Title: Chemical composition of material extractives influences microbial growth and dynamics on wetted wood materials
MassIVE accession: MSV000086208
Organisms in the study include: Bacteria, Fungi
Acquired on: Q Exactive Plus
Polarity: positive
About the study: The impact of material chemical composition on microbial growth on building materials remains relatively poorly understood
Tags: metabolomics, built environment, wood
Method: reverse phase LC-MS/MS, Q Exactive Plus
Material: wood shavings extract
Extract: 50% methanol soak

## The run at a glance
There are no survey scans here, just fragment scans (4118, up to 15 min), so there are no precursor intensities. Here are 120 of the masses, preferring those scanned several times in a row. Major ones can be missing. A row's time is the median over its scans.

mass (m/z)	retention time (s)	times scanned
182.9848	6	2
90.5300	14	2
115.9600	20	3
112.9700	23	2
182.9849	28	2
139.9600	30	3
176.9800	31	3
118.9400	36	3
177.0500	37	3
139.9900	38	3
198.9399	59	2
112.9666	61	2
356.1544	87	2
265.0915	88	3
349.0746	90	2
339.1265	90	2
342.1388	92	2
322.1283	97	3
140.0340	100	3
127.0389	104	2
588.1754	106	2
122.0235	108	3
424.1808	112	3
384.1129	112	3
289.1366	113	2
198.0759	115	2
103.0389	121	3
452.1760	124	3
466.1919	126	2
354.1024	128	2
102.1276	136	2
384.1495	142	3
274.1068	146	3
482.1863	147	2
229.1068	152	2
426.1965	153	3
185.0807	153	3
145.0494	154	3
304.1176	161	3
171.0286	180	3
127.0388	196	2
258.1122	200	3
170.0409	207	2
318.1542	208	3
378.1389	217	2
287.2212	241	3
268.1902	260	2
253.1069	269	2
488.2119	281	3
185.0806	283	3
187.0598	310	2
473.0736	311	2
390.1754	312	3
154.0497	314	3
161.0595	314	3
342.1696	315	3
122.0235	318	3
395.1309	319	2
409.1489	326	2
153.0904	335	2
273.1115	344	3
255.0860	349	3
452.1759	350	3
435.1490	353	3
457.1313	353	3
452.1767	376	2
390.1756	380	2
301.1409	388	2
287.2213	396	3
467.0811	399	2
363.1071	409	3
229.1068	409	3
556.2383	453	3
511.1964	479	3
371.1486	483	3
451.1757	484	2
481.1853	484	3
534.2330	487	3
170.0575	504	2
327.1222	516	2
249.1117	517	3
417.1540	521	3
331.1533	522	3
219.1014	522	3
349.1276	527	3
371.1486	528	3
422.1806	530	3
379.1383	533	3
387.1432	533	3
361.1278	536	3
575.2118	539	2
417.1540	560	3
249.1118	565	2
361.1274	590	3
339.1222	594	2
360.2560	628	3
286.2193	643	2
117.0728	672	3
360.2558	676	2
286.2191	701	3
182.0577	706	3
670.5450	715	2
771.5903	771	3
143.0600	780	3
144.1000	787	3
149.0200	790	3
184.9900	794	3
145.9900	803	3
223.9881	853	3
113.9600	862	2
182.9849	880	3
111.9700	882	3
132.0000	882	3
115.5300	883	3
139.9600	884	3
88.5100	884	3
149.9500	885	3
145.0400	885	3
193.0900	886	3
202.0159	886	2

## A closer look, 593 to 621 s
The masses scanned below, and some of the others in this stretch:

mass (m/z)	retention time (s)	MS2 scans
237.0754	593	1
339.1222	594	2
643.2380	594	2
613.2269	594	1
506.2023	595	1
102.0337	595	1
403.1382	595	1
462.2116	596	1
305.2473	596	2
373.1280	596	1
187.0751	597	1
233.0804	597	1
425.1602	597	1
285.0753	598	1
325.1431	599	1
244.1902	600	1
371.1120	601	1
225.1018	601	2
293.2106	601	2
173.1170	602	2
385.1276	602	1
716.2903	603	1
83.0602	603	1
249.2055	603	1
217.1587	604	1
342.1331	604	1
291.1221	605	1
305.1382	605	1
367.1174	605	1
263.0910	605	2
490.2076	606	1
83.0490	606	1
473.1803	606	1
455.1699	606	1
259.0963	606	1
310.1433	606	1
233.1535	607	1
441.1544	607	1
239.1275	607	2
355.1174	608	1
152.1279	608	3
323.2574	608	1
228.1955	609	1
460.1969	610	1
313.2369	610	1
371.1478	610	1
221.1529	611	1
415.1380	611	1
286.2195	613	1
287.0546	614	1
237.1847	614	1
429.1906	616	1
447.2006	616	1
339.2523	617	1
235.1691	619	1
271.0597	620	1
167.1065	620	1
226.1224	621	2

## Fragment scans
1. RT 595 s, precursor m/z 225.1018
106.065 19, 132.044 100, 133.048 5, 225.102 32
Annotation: Ion formula C14H13N2O+; adduct and structure open. (p = 1.00).
Peak formulas, by exact mass:
m/z 106.065 C7H8N+ (C7H5NO lost)
m/z 132.044 C8H6NO+ (C6H7N lost)
m/z 225.102 precursor

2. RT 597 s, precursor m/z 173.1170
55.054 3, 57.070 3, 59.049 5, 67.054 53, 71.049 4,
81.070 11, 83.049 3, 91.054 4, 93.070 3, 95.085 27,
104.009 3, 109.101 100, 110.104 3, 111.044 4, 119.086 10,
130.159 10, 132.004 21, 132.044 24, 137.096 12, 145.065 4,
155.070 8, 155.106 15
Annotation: Ion formula C9H17O3+; adduct and structure open. (p = 1.00).
Peak formulas, by exact mass:
m/z 59.049 C3H7O+ (C6H10O2 lost)
m/z 67.054 C5H7+ (C4H10O3 lost)
m/z 81.070 C6H9+ (C3H8O3 lost)
m/z 95.085 C7H11+ (C2H6O3 lost)
m/z 109.101 C8H13+ (CH2O2 + H2O lost)
m/z 111.044 C6H7O2+
m/z 119.086 C9H11+ (3 H2O lost)
m/z 137.096 C9H13O+ (2 H2O lost)
m/z 155.106 C9H15O2+ (H2O lost)

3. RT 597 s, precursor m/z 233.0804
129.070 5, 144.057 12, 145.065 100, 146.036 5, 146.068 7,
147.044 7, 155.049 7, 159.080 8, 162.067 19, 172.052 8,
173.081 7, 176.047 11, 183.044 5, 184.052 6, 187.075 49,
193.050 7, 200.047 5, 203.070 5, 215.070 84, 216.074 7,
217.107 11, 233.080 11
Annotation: Ion formula C13H13O4+; adduct and structure open. (p = 1.00).
Peak formulas, by exact mass:
m/z 129.070 C10H9+ (C3H4O4 lost)
m/z 144.057 C10H8O+•
m/z 145.065 C10H9O+ (C3H4O3 lost)
m/z 147.044 C9H7O2+ (C4H6O2 lost)
m/z 155.049 C11H7O+ (C2H6O3 lost)
m/z 159.080 C11H11O+ (C2H2O3 lost)
m/z 162.067 C10H10O2+•
m/z 176.047 C10H8O3+•
m/z 183.044 C12H7O2+
m/z 187.075 C12H11O2+ (CH2O2 lost)
m/z 193.050 C10H9O4+ (C3H4 lost)
m/z 203.070 C12H11O3+ (CH2O lost)
m/z 215.070 C13H11O3+ (H2O lost)
m/z 233.080 precursor

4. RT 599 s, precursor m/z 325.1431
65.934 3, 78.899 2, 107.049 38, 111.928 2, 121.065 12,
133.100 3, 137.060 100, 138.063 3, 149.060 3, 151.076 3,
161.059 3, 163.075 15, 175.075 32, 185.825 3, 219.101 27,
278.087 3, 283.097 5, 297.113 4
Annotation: Ion formula C20H21O4+; adduct and structure open. (p = 1.00).
Peak formulas, by exact mass:
m/z 107.049 C7H7O+
m/z 121.065 C8H9O+
m/z 137.060 C8H9O2+ (C12H12O2 lost)
m/z 163.075 C10H11O2+ (C10H10O2 lost)
m/z 175.075 C11H11O2+ (C9H10O2 lost)
m/z 219.101 C13H15O3+ (C7H6O lost)
m/z 283.097 C17H15O4+ (C3H6 lost)

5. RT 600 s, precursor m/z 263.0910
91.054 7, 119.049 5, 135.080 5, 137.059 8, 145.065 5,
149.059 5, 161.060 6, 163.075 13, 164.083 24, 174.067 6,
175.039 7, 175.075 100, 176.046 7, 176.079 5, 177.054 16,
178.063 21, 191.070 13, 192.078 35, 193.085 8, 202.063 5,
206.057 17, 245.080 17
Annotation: Likely formula C14H14O5 ([M+H]+, ion C14H15O5+). (p = 0.73).
Peak formulas, by exact mass:
m/z 91.054 C7H7+ (C7H8O5 lost)
m/z 119.049 C8H7O+ (C6H8O4 lost)
m/z 135.080 C9H11O+ (C5H4O4 lost)
m/z 137.059 C8H9O2+ (C6H6O3 lost)
m/z 145.065 C10H9O+ (C4H6O4 lost)
m/z 149.059 C9H9O2+ (C5H6O3 lost)
m/z 161.060 C10H9O2+ (C4H6O3 lost)
m/z 163.075 C10H11O2+ (C4H4O3 lost)
m/z 164.083 C10H12O2+•
m/z 175.039 C10H7O3+ (C4H8O2 lost)
m/z 175.075 C11H11O2+ (C3H4O3 lost)
m/z 177.054 C10H9O3+ (C4H6O2 lost)
m/z 178.063 C10H10O3+•
m/z 191.070 C11H11O3+ (C3H4O2 lost)
m/z 192.078 C11H12O3+•
m/z 193.085 C11H13O3+ (C3H2O2 lost)
m/z 206.057 C11H10O4+•
m/z 245.080 C14H13O4+ (H2O lost)

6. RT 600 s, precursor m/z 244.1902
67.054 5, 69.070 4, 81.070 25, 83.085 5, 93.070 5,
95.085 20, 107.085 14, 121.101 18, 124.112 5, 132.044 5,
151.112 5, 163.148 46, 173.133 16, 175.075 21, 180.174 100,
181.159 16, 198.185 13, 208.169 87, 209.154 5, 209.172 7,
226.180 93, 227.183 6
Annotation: Likely formula C13H25NO3 ([M+H]+, ion C13H26NO3+). (p = 0.96).
Peak formulas, by exact mass:
m/z 67.054 C5H7+ (C8H19NO3 lost)
m/z 69.070 C5H9+ (C8H17NO3 lost)
m/z 81.070 C6H9+ (C7H17NO3 lost)
m/z 83.085 C6H11+ (C7H15NO3 lost)
m/z 93.070 C7H9+
m/z 95.085 C7H11+ (C6H15NO3 lost)
m/z 107.085 C8H11+
m/z 121.101 C9H13+
m/z 124.112 C8H14N+ (C5H12O3 lost)
m/z 151.112 C10H15O+
m/z 163.148 C12H19+
m/z 173.133 C13H17+
m/z 180.174 C12H22N+ (CH2O2 + H2O lost)
m/z 181.159 C12H21O+ (CH5NO2 lost)
m/z 198.185 C12H24NO+ (CH2O2 lost)
m/z 208.169 C13H22NO+ (2 H2O lost)
m/z 209.154 C13H21O2+ (H2O + NH3 lost)
m/z 226.180 C13H24NO2+ (H2O lost)
Structure candidates for C13H25NO3 [M+H]+, most likely first:
13-amino-13-oxotridecanoic acid, NC(=O)CCCCCCCCCCCC(=O)O (in silico), p=0.21
other, p=0.79

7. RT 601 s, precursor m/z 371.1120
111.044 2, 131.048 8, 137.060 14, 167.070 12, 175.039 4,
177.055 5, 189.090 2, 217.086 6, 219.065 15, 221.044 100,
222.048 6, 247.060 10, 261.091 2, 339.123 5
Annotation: Likely formula C20H18O7 ([M+H]+, ion C20H19O7+). (p = 0.89).
Peak formulas, by exact mass:
m/z 131.048 C9H7O+
m/z 137.060 C8H9O2+
m/z 167.070 C9H11O3+
m/z 175.039 C10H7O3+ (C10H12O4 lost)
m/z 177.055 C10H9O3+ (C10H10O4 lost)
m/z 217.086 C13H13O3+ (C7H6O4 lost)
m/z 219.065 C12H11O4+ (C8H8O3 lost)
m/z 221.044 C11H9O5+ (C9H10O2 lost)
m/z 247.060 C13H11O5+ (C7H8O2 lost)

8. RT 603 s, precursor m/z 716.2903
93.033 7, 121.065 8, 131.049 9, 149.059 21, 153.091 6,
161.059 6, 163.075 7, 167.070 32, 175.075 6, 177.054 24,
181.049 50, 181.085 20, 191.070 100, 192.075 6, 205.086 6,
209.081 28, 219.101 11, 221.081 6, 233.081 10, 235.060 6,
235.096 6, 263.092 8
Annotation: Likely formula C36H42O14 ([M+NH4]+, ion C36H46NO14+). (p = 0.98).
Peak formulas, by exact mass:
m/z 93.033 C6H5O+
m/z 121.065 C8H9O+
m/z 131.049 C9H7O+
m/z 149.059 C9H9O2+
m/z 153.091 C9H13O2+
m/z 161.059 C10H9O2+
m/z 163.075 C10H11O2+
m/z 167.070 C9H11O3+
m/z 175.075 C11H11O2+
m/z 177.054 C10H9O3+
m/z 181.049 C9H9O4+
m/z 181.085 C10H13O3+
m/z 191.070 C11H11O3+
m/z 205.086 C12H13O3+
m/z 209.081 C11H13O4+
m/z 219.101 C13H15O3+
m/z 221.081 C12H13O4+
m/z 233.081 C13H13O4+
m/z 235.060 C12H11O5+
m/z 235.096 C13H15O4+
m/z 263.092 C14H15O5+

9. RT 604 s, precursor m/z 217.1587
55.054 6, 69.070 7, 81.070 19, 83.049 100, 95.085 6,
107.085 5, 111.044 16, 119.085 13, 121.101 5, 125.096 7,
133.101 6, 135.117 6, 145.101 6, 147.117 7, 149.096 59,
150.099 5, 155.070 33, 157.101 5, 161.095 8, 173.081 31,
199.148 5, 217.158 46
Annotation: Ion formula C15H21O+; adduct and structure open. (p = 0.99).
Peak formulas, by exact mass:
m/z 55.054 C4H7+ (C11H14O lost)
m/z 69.070 C5H9+ (C10H12O lost)
m/z 81.070 C6H9+ (C9H12O lost)
m/z 83.049 C5H7O+ (C10H14 lost)
m/z 95.085 C7H11+ (C8H10O lost)
m/z 107.085 C8H11+ (C7H10O lost)
m/z 119.085 C9H11+ (C6H10O lost)
m/z 121.101 C9H13+ (C6H8O lost)
m/z 125.096 C8H13O+ (C7H8 lost)
m/z 133.101 C10H13+ (C5H8O lost)
m/z 135.117 C10H15+ (C5H6O lost)
m/z 145.101 C11H13+ (C4H8O lost)
m/z 147.117 C11H15+ (C4H6O lost)
m/z 149.096 C10H13O+ (C5H8 lost)
m/z 157.101 C12H13+ (C3H8O lost)
m/z 161.095 C11H13O+ (C4H8 lost)
m/z 199.148 C15H19+ (H2O lost)
m/z 217.158 precursor

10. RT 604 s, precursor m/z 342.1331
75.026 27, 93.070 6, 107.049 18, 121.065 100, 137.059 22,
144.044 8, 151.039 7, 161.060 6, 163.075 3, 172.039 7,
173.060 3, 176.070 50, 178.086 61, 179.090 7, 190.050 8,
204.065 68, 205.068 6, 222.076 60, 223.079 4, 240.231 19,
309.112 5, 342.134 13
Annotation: Ion formula C19H20NO5+; adduct and structure open. Another ion of the same compound would help confirm this. (p = 0.91).
Peak formulas, by exact mass:
m/z 93.070 C7H9+
m/z 107.049 C7H7O+
m/z 121.065 C8H9O+
m/z 137.059 C8H9O2+
m/z 144.044 C9H6NO+ (C10H14O4 lost)
m/z 151.039 C8H7O3+ (C11H13NO2 lost)
m/z 161.060 C10H9O2+ (C9H11NO3 lost)
m/z 172.039 C10H6NO2+ (C9H14O3 lost)
m/z 176.070 C10H10NO2+ (C9H10O3 lost)
m/z 178.086 C10H12NO2+ (C9H8O3 lost)
m/z 190.050 C10H8NO3+ (C9H12O2 lost)
m/z 204.065 C11H10NO3+ (C8H10O2 lost)
m/z 222.076 C11H12NO4+ (C8H8O lost)
m/z 342.134 precursor

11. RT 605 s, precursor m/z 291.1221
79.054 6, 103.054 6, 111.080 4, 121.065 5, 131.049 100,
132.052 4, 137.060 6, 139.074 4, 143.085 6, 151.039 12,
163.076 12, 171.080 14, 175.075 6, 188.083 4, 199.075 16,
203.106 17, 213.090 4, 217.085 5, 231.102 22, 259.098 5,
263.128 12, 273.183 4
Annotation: Ion formula probably C16H19O5+. (p = 0.81).
Peak formulas, by exact mass:
m/z 79.054 C6H7+
m/z 103.054 C8H7+ (C8H12O5 lost)
m/z 121.065 C8H9O+ (C8H10O4 lost)
m/z 131.049 C9H7O+ (C7H12O4 lost)
m/z 137.060 C8H9O2+ (C8H10O3 lost)
m/z 143.085 C11H11+ (C5H8O5 lost)
m/z 151.039 C8H7O3+ (C8H12O2 lost)
m/z 163.076 C10H11O2+ (C6H8O3 lost)
m/z 171.080 C12H11O+ (C4H8O4 lost)
m/z 175.075 C11H11O2+ (C5H8O3 lost)
m/z 199.075 C13H11O2+ (C3H8O3 lost)
m/z 203.106 C13H15O2+ (C3H4O3 lost)
m/z 213.090 C14H13O2+ (C2H6O3 lost)
m/z 231.102 C14H15O3+ (C2H4O2 lost)
m/z 263.128 C15H19O4+ (CO lost)

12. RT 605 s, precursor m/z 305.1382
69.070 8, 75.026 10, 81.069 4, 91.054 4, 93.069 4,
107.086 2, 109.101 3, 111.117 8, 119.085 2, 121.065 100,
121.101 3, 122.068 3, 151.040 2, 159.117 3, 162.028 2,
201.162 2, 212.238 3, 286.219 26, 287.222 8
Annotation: Likely formula C17H20O5 ([M+H]+, ion C17H21O5+). (p = 0.94).
Peak formulas, by exact mass:
m/z 69.070 C5H9+
m/z 93.069 C7H9+
m/z 111.117 C8H15+ (C9H6O5 lost)
m/z 121.065 C8H9O+ (C9H12O4 lost)
Structure candidates for C17H20O5 [M+H]+, most likely first:
Oleocanthal, CC=C(C=O)C(CC=O)CC(=O)OCCc1ccc(O)cc1, p=0.34
other, p=0.66

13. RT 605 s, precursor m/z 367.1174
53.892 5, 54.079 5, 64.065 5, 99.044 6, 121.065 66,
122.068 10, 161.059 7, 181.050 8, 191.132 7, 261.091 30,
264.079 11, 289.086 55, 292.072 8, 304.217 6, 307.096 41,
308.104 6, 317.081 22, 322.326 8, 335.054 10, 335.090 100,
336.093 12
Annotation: Ion formula C21H19O6+; adduct and structure open. (p = 1.00).
Peak formulas, by exact mass:
m/z 99.044 C5H7O2+
m/z 121.065 C8H9O+
m/z 161.059 C10H9O2+
m/z 181.050 C9H9O4+ (C12H10O2 lost)
m/z 261.091 C18H13O2+ (C3H6O4 lost)
m/z 264.079 C17H12O3+•
m/z 289.086 C19H13O3+ (C2H6O3 lost)
m/z 307.096 C19H15O4+ (C2H4O2 lost)
m/z 317.081 C20H13O4+
m/z 335.090 C20H15O5+ (CH4O lost)

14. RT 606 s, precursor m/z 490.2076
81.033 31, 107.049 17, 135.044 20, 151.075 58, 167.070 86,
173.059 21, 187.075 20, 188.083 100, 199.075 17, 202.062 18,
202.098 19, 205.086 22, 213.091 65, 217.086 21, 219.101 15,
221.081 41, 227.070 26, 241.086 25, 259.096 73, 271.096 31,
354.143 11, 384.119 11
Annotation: Probably not a sample metabolite as such: calcium adduct ion, CaC16H39N4O8Cl+. (p = 0.55)

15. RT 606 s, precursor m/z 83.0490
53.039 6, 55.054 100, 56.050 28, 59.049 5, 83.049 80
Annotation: Likely formula C5H6O ([M+H]+, ion C5H7O+). (p = 0.84).
Peak formulas, by exact mass:
m/z 53.039 C4H5+ (CH2O lost)
m/z 55.054 C4H7+ (CO lost)
m/z 83.049 precursor

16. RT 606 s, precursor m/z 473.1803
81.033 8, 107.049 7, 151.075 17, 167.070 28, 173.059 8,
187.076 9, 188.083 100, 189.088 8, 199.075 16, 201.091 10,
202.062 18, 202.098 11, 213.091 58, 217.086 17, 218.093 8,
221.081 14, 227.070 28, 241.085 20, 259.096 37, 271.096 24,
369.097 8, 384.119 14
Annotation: Ion formula C25H29O9+; adduct and structure open. (p = 0.96).
Peak formulas, by exact mass:
m/z 81.033 C5H5O+
m/z 107.049 C7H7O+
m/z 151.075 C9H11O2+
m/z 167.070 C9H11O3+
m/z 173.059 C11H9O2+
m/z 187.076 C12H11O2+
m/z 188.083 C12H12O2+•
m/z 199.075 C13H11O2+
m/z 201.091 C13H13O2+
m/z 202.062 C12H10O3+•
m/z 202.098 C13H14O2+•
m/z 213.091 C14H13O2+
m/z 217.086 C13H13O3+
m/z 221.081 C12H13O4+
m/z 227.070 C14H11O3+
m/z 241.085 C15H13O3+
m/z 259.096 C15H15O4+
m/z 271.096 C16H15O4+
m/z 369.097 C20H17O7+ (C5H12O2 lost)
m/z 384.119 C21H20O7+•

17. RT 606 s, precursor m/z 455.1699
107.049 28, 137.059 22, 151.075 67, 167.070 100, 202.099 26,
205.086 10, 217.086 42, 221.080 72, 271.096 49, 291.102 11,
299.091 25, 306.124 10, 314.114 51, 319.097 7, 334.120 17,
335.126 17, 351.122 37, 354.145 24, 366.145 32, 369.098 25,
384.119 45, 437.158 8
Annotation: Ion formula probably C25H27O8+. (p = 0.65).
Peak formulas, by exact mass:
m/z 107.049 C7H7O+
m/z 137.059 C8H9O2+
m/z 151.075 C9H11O2+
m/z 167.070 C9H11O3+
m/z 202.099 C13H14O2+•
m/z 205.086 C12H13O3+
m/z 217.086 C13H13O3+
m/z 221.080 C12H13O4+
m/z 271.096 C16H15O4+ (C9H12O4 lost)
m/z 291.102 C19H15O3+ (C6H12O5 lost)
m/z 299.091 C17H15O5+ (C8H12O3 lost)
m/z 306.124 C20H18O3+•
m/z 314.114 C18H18O5+•
m/z 319.097 C20H15O4+ (C5H12O4 lost)
m/z 334.120 C21H18O4+•
m/z 335.126 C21H19O4+ (C4H8O4 lost)
m/z 351.122 C21H19O5+ (C4H8O3 lost)
m/z 354.145 C21H22O5+•
m/z 366.145 C22H22O5+•
m/z 369.098 C20H17O7+ (C5H10O lost)
m/z 384.119 C21H20O7+•
m/z 437.158 C25H25O7+ (H2O lost)

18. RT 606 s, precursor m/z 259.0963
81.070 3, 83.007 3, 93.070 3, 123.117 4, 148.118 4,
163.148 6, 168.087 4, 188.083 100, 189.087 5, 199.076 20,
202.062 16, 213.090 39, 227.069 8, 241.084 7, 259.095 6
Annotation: Ion formula C15H15O4+; adduct and structure open. (p = 1.00).
Peak formulas, by exact mass:
m/z 188.083 C12H12O2+•
m/z 199.076 C13H11O2+ (C2H4O2 lost)
m/z 202.062 C12H10O3+•
m/z 213.090 C14H13O2+ (CH2O2 lost)
m/z 227.069 C14H11O3+ (CH4O lost)
m/z 259.095 precursor

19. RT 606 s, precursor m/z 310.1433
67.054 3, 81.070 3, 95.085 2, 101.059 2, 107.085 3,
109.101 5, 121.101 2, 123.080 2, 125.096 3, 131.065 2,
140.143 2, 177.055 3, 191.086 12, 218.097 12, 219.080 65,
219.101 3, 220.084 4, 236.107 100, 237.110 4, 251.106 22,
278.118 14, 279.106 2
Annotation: Likely formula C19H19NO3 ([M+H]+, ion C19H20NO3+). (p = 0.95).
Peak formulas, by exact mass:
m/z 109.101 C8H13+
m/z 191.086 C15H11+ (C4H9NO3 lost)
m/z 218.097 C16H12N+ (C3H8O3 lost)
m/z 219.080 C16H11O+ (C3H9NO2 lost)
m/z 236.107 C16H14NO+ (C3H6O2 lost)
m/z 251.106 C17H15O2+ (C2H5NO lost)
m/z 278.118 C18H16NO2+ (CH4O lost)

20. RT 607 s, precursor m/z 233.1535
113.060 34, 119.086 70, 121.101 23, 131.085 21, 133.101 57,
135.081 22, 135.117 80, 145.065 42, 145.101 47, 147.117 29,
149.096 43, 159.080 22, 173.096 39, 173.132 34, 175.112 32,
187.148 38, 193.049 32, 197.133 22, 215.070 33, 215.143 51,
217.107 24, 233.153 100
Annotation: Ion formula C15H21O2+; adduct and structure open. (p = 1.00).
Peak formulas, by exact mass:
m/z 113.060 C6H9O2+ (C9H12 lost)
m/z 119.086 C9H11+ (C6H10O2 lost)
m/z 121.101 C9H13+ (C6H8O2 lost)
m/z 131.085 C10H11+ (C5H10O2 lost)
m/z 133.101 C10H13+ (C5H8O2 lost)
m/z 135.081 C9H11O+ (C6H10O lost)
m/z 135.117 C10H15+ (C5H6O2 lost)
m/z 145.065 C10H9O+ (C5H12O lost)
m/z 145.101 C11H13+ (C4H8O2 lost)
m/z 147.117 C11H15+ (C4H6O2 lost)
m/z 149.096 C10H13O+ (C5H8O lost)
m/z 159.080 C11H11O+ (C4H10O lost)
m/z 173.096 C12H13O+ (C3H8O lost)
m/z 173.132 C13H17+ (C2H4O2 lost)
m/z 175.112 C12H15O+ (C3H6O lost)
m/z 187.148 C14H19+ (CH2O2 lost)
m/z 197.133 C15H17+ (2 H2O lost)
m/z 215.143 C15H19O+ (H2O lost)
m/z 233.153 precursor

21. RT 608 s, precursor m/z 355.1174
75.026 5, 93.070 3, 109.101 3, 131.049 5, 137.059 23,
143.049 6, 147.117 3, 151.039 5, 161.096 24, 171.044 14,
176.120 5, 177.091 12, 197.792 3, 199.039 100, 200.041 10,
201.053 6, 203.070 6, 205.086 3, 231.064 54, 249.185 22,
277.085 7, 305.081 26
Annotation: Likely formula C20H18O6 ([M+H]+, ion C20H19O6+). (p = 0.96).
Peak formulas, by exact mass:
m/z 131.049 C9H7O+
m/z 137.059 C8H9O2+
m/z 143.049 C10H7O+
m/z 151.039 C8H7O3+
m/z 161.096 C11H13O+ (C9H6O5 lost)
m/z 171.044 C11H7O2+ (C9H12O4 lost)
m/z 177.091 C11H13O2+ (C9H6O4 lost)
m/z 199.039 C12H7O3+ (C8H12O3 lost)
m/z 201.053 C12H9O3+ (C8H10O3 lost)
m/z 203.070 C12H11O3+ (C8H8O3 lost)
m/z 231.064 C13H11O4+ (C7H8O2 lost)
m/z 277.085 C18H13O3+ (C2H6O3 lost)
m/z 305.081 C19H13O4+
Structure candidates for C20H18O6 [M+H]+, most likely first:
COc1cc(C2Oc3c(OC)cc(C=CC=O)cc3C2C=O)ccc1O, p=0.10
COc1cc(C=C(C=O)C(C=O)=Cc2ccc(O)c(OC)c2)ccc1O, p=0.08
COc1cc(C=C(C=O)c2c(C=CC=O)ccc(OC)c2O)ccc1O, p=0.04
other, p=0.78

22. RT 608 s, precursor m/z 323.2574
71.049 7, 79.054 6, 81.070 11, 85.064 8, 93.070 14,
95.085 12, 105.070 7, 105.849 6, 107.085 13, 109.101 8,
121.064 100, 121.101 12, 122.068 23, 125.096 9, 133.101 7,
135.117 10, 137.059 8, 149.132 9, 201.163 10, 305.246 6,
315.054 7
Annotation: Ion formula C20H35O3+; adduct and structure open. (p = 1.00).
Peak formulas, by exact mass:
m/z 71.049 C4H7O+
m/z 79.054 C6H7+
m/z 81.070 C6H9+
m/z 85.064 C5H9O+
m/z 93.070 C7H9+
m/z 95.085 C7H11+
m/z 105.070 C8H9+
m/z 107.085 C8H11+
m/z 109.101 C8H13+
m/z 121.064 C8H9O+
m/z 121.101 C9H13+
m/z 125.096 C8H13O+ (C12H22O2 lost)
m/z 133.101 C10H13+ (C10H22O3 lost)
m/z 135.117 C10H15+ (C10H20O3 lost)
m/z 137.059 C8H9O2+ (C12H26O lost)
m/z 149.132 C11H17+ (C9H18O3 lost)

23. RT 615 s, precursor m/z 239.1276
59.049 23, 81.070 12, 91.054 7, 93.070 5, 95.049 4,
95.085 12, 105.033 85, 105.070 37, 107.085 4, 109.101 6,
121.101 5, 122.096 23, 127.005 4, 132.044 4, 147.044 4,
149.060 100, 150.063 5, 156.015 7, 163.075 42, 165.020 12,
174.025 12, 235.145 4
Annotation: Likely formula C13H18O4 ([M+H]+, ion C13H19O4+). (p = 0.90).
Peak formulas, by exact mass:
m/z 59.049 C3H7O+ (C10H12O3 lost)
m/z 81.070 C6H9+ (C7H10O4 lost)
m/z 91.054 C7H7+ (C6H12O4 lost)
m/z 93.070 C7H9+ (C6H10O4 lost)
m/z 95.049 C6H7O+ (C7H12O3 lost)
m/z 95.085 C7H11+ (C6H8O4 lost)
m/z 105.033 C7H5O+ (C6H14O3 lost)
m/z 105.070 C8H9+ (C5H10O4 lost)
m/z 107.085 C8H11+ (C5H8O4 lost)
m/z 109.101 C8H13+ (C5H6O4 lost)
m/z 121.101 C9H13+ (C4H6O4 lost)
m/z 149.060 C9H9O2+ (C4H10O2 lost)
m/z 163.075 C10H11O2+ (C3H8O2 lost)

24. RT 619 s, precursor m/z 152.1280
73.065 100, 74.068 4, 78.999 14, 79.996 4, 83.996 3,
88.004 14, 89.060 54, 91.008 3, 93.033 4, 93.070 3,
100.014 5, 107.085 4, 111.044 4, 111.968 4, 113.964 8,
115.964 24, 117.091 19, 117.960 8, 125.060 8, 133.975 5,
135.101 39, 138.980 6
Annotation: Tentatively 2-(2-Ethoxyethoxy)ethanol, CCOCCOCCO (C6H14O3, [M+NH4]+). (p = 0.58).
Peak formulas, by exact mass:
m/z 73.065 C4H9O+
m/z 89.060 C4H9O2+
m/z 117.091 C6H13O2+ (H2O + NH3 lost)
m/z 135.101 C6H15O3+ (NH3 lost)
Structure candidates for C6H14O3 [M+NH4]+, most likely first:
2-(2-Ethoxyethoxy)ethanol, CCOCCOCCO, p=0.58
other, p=0.42

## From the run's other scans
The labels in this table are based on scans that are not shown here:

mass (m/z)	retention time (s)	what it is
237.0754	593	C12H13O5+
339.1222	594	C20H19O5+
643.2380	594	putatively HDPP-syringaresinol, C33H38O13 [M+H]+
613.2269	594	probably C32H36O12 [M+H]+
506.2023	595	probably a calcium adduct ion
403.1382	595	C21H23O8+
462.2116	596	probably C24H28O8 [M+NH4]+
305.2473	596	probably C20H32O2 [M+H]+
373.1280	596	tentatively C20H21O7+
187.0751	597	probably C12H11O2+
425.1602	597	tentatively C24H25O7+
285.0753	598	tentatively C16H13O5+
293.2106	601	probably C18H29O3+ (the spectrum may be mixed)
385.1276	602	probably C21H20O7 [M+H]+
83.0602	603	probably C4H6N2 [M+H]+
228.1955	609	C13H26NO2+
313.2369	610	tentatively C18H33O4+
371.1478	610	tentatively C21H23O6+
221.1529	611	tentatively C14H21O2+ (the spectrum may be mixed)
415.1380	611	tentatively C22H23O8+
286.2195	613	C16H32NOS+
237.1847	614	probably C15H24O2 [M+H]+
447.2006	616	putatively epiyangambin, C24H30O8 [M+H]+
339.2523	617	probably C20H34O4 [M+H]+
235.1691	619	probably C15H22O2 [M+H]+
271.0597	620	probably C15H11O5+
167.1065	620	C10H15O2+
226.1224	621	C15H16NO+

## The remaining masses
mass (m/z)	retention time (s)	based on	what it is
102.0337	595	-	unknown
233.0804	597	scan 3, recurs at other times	C13H13O4+ (perhaps background, or a peak's tail)
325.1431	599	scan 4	C20H21O4+
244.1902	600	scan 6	probably C13H25NO3 [M+H]+
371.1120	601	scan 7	probably C20H18O7 [M+H]+
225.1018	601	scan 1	C14H13N2O+
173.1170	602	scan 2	C9H17O3+
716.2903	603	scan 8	probably C36H42O14 [M+NH4]+
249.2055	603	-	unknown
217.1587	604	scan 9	C15H21O+
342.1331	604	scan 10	probably C19H20NO5+
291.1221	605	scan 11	tentatively C16H19O5+
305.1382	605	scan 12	probably C17H20O5 [M+H]+
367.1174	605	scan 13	C21H19O6+
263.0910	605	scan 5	probably C14H14O5 [M+H]+
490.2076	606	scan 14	probably a calcium adduct ion
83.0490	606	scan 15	probably C5H6O [M+H]+
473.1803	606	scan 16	C25H29O9+
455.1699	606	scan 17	tentatively C25H27O8+
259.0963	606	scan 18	C15H15O4+
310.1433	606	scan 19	probably C19H19NO3 [M+H]+
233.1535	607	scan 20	C15H21O2+
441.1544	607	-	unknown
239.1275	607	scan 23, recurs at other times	probably C13H18O4 [M+H]+ (perhaps background, or a peak's tail)
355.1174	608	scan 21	probably C20H18O6 [M+H]+
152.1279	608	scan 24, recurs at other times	tentatively 2-(2-Ethoxyethoxy)ethanol, C6H14O3 [M+NH4]+, usually a lab contaminant (perhaps background, or a peak's tail)
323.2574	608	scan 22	C20H35O3+
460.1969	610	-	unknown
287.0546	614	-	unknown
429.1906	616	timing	probably [M+H-H2O]+ of the molecule that gives 447.2006 (putatively epiyangambin)

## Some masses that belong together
- At 616 s, 2 masses probably come from one molecule, putatively epiyangambin (C24H30O8): 447.2006 [M+H]+ and 429.1906 [M+H-H2O]+.